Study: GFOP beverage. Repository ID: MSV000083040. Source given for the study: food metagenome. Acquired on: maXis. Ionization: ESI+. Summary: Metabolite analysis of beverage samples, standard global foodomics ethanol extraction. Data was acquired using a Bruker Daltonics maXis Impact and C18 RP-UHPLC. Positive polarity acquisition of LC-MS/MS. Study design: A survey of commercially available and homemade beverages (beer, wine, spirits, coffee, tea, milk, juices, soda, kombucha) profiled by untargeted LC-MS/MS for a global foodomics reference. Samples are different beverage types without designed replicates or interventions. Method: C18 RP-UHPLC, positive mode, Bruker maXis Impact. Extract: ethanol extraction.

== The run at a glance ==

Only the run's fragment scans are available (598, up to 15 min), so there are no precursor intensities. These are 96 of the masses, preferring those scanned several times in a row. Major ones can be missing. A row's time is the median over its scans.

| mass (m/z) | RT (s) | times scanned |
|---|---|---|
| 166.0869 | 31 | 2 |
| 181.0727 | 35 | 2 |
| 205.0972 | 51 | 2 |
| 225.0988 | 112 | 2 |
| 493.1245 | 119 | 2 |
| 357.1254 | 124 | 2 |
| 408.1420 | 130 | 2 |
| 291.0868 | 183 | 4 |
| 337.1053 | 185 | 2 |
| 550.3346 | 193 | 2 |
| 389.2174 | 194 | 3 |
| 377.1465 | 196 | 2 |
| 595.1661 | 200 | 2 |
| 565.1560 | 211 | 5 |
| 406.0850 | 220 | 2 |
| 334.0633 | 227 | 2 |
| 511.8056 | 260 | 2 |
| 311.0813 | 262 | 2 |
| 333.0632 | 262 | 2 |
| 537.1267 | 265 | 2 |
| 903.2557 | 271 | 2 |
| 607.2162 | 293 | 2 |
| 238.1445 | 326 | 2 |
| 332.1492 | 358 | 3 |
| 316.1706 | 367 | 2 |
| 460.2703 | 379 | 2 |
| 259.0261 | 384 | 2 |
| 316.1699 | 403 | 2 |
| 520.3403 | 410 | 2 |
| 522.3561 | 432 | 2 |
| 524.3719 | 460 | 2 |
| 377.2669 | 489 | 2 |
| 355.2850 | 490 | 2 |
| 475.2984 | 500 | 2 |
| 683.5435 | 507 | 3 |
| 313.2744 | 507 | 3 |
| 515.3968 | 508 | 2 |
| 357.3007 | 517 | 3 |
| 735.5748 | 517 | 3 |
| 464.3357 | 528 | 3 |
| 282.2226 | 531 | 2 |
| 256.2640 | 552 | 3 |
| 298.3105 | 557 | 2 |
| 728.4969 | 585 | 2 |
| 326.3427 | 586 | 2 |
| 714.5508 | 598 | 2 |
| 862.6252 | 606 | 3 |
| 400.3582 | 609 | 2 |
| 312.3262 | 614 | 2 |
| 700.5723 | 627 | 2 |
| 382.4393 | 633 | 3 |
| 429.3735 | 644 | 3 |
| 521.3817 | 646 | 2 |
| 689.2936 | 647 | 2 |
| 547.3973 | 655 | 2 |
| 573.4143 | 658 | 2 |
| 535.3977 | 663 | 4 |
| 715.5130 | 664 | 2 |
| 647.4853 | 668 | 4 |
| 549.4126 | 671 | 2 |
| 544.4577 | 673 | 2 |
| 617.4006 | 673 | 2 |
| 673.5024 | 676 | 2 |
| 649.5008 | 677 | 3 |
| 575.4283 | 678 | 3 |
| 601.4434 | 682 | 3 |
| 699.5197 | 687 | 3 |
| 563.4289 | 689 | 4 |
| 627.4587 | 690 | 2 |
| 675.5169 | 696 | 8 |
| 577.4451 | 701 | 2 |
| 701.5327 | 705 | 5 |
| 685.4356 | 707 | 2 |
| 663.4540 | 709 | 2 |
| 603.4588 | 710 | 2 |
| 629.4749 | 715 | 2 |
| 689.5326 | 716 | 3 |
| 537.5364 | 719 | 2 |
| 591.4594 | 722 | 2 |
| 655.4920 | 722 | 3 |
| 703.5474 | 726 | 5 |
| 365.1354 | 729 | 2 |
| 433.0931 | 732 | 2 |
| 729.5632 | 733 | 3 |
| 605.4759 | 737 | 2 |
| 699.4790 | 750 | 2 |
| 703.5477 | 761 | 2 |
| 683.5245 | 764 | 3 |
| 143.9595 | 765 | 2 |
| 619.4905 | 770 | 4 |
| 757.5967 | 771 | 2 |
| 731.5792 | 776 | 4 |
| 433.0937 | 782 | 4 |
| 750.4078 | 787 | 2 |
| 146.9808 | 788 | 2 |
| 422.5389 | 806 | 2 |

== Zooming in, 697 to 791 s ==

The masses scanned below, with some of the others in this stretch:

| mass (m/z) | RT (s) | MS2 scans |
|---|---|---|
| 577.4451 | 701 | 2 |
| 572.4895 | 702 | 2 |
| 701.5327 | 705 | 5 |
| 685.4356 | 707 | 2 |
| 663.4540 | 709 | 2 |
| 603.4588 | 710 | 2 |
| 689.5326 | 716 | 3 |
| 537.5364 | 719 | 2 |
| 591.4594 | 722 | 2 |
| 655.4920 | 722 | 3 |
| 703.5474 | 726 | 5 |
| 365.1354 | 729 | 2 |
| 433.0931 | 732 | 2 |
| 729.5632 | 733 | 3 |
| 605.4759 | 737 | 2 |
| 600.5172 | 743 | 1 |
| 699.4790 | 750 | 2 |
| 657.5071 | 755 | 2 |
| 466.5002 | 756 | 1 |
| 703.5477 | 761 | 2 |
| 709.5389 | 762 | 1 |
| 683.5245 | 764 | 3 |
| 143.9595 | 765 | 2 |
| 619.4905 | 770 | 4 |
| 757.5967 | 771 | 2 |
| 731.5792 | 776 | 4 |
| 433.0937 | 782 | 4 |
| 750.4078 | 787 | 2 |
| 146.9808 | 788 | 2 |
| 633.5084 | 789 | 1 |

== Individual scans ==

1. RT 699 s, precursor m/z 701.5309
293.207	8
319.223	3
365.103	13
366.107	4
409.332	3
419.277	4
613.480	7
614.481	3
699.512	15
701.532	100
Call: Tentative composition C41H74NaO7+. A better scan would help confirm this.

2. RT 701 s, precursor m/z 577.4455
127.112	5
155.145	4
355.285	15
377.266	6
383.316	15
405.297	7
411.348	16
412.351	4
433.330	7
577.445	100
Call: Likely formula C33H62O6 ([M+Na]+, ion C33H62NaO6+). Likely class: Glycerolipids.
Peak assignments:
127.112 C8H15O+
377.266 C21H38NaO4+
405.297 C23H42NaO4+
411.348 C25H47O4+
433.330 C25H46NaO4+
577.445 C33H62NaO6+ (precursor)

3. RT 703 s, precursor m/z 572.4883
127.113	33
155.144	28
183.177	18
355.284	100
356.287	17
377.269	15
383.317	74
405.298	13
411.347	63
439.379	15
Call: Elutes with scan 2, and together they fit one molecule, C33H62O6, as [M+Na]+ there and [M+NH4]+ here. Level 3: TG 30:0 | C33H62O6 | [M+NH4]+.
Peak assignments:
127.113 C8H15O+
155.144 C10H19O+
355.284 C21H39O4+
383.317 C23H43O4+
439.379 C27H51O4+

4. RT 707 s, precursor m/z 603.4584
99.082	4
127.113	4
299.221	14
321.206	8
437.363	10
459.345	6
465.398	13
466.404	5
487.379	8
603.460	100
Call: Tentative composition C35H64NaO6+.
Peak assignments:
127.113 C8H15O+
299.221 C15H32NaO4+
321.206 C17H30NaO4+
459.345 C27H48NaO4+
487.379 C29H52NaO4+
603.460 C35H64NaO6+ (precursor)

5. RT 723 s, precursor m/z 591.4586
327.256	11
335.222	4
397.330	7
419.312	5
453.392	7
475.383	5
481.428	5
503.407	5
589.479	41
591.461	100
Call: Tentative composition C34H64NaO6+. A better scan would help confirm this.

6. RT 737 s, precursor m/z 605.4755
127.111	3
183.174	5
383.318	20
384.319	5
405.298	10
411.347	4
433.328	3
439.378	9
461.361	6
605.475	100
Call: Likely formula C35H66O6 ([M+Na]+, ion C35H66NaO6+). Likely class: Glycerolipids.
Peak assignments:
183.174 C12H23O+
383.318 C23H43O4+
405.298 C23H42NaO4+
439.378 C25H52NaO4+
461.361 C27H50NaO4+
605.475 C35H66NaO6+ (precursor)

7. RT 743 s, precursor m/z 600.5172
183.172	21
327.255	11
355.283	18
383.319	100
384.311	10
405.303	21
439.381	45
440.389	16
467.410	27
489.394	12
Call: Candidate ion formulas, none certain: C42H66NO+ 0.12. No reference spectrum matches.

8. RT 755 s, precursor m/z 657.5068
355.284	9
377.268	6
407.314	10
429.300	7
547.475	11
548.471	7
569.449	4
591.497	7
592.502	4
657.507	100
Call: Tentative composition C39H70NaO6+.
Peak assignments:
377.268 C21H38NaO4+
407.314 C23H44NaO4+
429.300 C25H42NaO4+
547.475 C35H63O4+
591.497 C35H68NaO5+ (loss of C4H2O)
657.507 C39H70NaO6+ (precursor)

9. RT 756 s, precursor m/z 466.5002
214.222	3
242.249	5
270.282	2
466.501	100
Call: Tentative composition C31H64NO+.
Ranked candidates for C31H63NO [M+H]+:
N-tetradecylheptadecanamide, CCCCCCCCCCCCCCCCC(=O)NCCCCCCCCCCCCCC: 10%
N-methyl-N-octadecyldodecanamide, CCCCCCCCCCCCCCCCCCN(C)C(=O)CCCCCCCCCCC: 5%
other: 85%
Peak assignments:
242.249 C15H32NO+
466.501 C31H64NO+ (precursor)

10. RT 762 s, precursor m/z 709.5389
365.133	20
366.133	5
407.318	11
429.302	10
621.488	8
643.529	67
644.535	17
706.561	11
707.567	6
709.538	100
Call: Tentative composition C43H74NaO6+.
Peak assignments:
407.318 C25H43O4+
429.302 C27H41O4+
643.529 C39H72NaO5+ (loss of C4H2O)
709.538 C43H74NaO6+ (precursor)

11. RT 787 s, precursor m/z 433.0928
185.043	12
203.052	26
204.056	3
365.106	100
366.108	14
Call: Candidate ion formulas, none certain: C19H22NaO8S+ 0.26. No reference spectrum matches.

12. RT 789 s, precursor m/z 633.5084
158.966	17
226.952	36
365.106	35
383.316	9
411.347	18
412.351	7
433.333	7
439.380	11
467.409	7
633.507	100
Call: Tentative composition C37H70NaO6+.

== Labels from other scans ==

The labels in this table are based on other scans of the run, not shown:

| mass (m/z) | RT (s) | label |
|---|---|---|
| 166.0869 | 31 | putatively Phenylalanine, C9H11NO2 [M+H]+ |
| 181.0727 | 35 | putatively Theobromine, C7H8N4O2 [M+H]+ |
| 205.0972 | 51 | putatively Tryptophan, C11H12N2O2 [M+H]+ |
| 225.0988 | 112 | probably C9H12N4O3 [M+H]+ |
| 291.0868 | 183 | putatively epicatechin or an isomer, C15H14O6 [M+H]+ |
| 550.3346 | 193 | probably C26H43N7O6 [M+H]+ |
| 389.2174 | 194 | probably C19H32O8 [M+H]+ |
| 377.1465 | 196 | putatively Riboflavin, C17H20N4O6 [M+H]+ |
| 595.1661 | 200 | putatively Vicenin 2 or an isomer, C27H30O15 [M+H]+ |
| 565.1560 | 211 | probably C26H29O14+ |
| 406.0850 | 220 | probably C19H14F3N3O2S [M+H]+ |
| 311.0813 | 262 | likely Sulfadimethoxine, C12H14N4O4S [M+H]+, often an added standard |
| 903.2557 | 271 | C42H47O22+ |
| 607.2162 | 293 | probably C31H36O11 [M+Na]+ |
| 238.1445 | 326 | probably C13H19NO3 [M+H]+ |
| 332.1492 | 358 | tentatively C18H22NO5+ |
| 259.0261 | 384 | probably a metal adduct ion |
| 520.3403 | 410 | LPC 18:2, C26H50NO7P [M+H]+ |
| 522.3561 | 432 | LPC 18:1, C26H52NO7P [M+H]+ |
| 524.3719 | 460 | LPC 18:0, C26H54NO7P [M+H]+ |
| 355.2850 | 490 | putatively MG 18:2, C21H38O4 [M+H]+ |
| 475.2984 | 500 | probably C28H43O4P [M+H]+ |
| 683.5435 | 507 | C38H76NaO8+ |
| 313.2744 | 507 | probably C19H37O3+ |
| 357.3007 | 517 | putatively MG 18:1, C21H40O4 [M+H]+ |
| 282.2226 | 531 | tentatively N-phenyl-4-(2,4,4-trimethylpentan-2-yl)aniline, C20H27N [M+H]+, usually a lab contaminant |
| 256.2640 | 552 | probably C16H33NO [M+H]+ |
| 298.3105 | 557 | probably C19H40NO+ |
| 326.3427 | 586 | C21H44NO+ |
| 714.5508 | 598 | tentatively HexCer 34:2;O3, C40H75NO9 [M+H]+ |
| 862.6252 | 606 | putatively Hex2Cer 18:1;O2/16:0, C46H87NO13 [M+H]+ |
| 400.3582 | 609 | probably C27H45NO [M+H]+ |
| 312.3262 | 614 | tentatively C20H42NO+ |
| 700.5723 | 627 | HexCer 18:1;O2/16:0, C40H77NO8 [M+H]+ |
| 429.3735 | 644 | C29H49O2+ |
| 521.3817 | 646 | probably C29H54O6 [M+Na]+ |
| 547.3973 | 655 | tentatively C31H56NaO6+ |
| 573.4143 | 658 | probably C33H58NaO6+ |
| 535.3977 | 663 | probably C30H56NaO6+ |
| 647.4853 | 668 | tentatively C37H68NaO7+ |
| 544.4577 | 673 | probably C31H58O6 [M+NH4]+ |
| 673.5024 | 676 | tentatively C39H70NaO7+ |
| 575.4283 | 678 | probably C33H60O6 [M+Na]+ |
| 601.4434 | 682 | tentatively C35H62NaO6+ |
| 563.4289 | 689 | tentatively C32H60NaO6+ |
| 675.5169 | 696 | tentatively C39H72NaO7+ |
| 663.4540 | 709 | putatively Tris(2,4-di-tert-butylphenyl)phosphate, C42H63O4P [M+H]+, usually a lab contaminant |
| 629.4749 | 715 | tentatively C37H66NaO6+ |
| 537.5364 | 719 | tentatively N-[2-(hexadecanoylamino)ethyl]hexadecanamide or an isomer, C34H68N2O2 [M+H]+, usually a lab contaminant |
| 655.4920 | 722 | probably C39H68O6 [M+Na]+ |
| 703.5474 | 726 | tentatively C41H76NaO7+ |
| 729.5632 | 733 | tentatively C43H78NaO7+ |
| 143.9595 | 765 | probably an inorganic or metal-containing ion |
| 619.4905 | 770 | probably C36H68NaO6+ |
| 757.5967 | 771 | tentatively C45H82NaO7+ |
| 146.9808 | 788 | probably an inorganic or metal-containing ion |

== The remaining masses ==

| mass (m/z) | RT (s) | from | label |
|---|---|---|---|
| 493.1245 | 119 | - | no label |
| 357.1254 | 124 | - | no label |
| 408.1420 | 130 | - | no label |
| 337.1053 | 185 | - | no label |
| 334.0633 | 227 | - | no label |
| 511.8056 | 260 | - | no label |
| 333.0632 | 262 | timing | probably [M+Na]+ of the molecule that gives 311.0813 (likely Sulfadimethoxine), often an added standard |
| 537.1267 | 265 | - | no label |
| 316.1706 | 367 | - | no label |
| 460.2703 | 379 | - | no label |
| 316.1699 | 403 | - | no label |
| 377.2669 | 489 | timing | probably [M+Na]+ of the molecule that gives 355.2850 (putatively MG 18:2) |
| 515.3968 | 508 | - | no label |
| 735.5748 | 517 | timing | probably [2M+Na]+ of the molecule that gives 357.3007 (putatively MG 18:1) |
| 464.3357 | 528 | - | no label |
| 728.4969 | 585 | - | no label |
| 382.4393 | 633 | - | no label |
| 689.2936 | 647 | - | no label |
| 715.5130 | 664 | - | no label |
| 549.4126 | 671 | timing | probably [M+Na]+ of the molecule that gives 544.4577 (C31H58O6) |
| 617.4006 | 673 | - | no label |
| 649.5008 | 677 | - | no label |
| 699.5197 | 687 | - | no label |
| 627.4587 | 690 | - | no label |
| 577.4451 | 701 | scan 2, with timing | probably [M+Na]+ of the molecule that gives 572.4895 (TG 30:0) |
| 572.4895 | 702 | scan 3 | TG 30:0, C33H62O6 [M+NH4]+ |
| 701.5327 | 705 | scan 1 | tentatively C41H74NaO7+ |
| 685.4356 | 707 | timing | probably [M+Na]+ of the molecule that gives 663.4540 (putatively Tris(2,4-di-tert-butylphenyl)phosphate), usually a lab contaminant |
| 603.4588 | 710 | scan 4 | tentatively C35H64NaO6+ |
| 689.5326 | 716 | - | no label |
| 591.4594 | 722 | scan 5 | tentatively C34H64NaO6+ |
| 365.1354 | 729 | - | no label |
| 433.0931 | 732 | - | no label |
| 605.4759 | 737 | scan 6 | probably C35H66O6 [M+Na]+ |
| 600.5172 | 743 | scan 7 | no label |
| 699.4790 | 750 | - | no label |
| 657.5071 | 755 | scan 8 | tentatively C39H70NaO6+ |
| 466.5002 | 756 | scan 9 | tentatively C31H64NO+ |
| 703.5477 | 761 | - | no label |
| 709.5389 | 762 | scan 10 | tentatively C43H74NaO6+ |
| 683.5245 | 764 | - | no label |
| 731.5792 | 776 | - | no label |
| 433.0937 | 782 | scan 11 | no label |
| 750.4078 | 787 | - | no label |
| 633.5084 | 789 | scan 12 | tentatively C37H70NaO6+ |
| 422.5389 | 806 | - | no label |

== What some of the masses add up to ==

- At 262 s, 2 masses probably come from one molecule, likely Sulfadimethoxine (C12H14N4O4S), often an added standard: 311.0813 [M+H]+ and 333.0632 [M+Na]+.
- At 490 s, 2 masses probably come from one molecule, putatively MG 18:2 (C21H38O4): 355.2850 [M+H]+ and 377.2669 [M+Na]+.
- At 517 s, 2 masses probably come from one molecule, putatively MG 18:1 (C21H40O4): 357.3007 [M+H]+ and 735.5748 [2M+Na]+.
- At 673 s, 2 masses probably come from one molecule, C31H58O6: 544.4577 [M+NH4]+ and 549.4126 [M+Na]+.
- At 702 s, 2 masses probably come from one molecule, TG 30:0 (C33H62O6): 572.4895 [M+NH4]+ and 577.4451 [M+Na]+.
- At 709 s, 2 masses probably come from one molecule, putatively Tris(2,4-di-tert-butylphenyl)phosphate (C42H63O4P), usually a lab contaminant: 663.4540 [M+H]+ and 685.4356 [M+Na]+.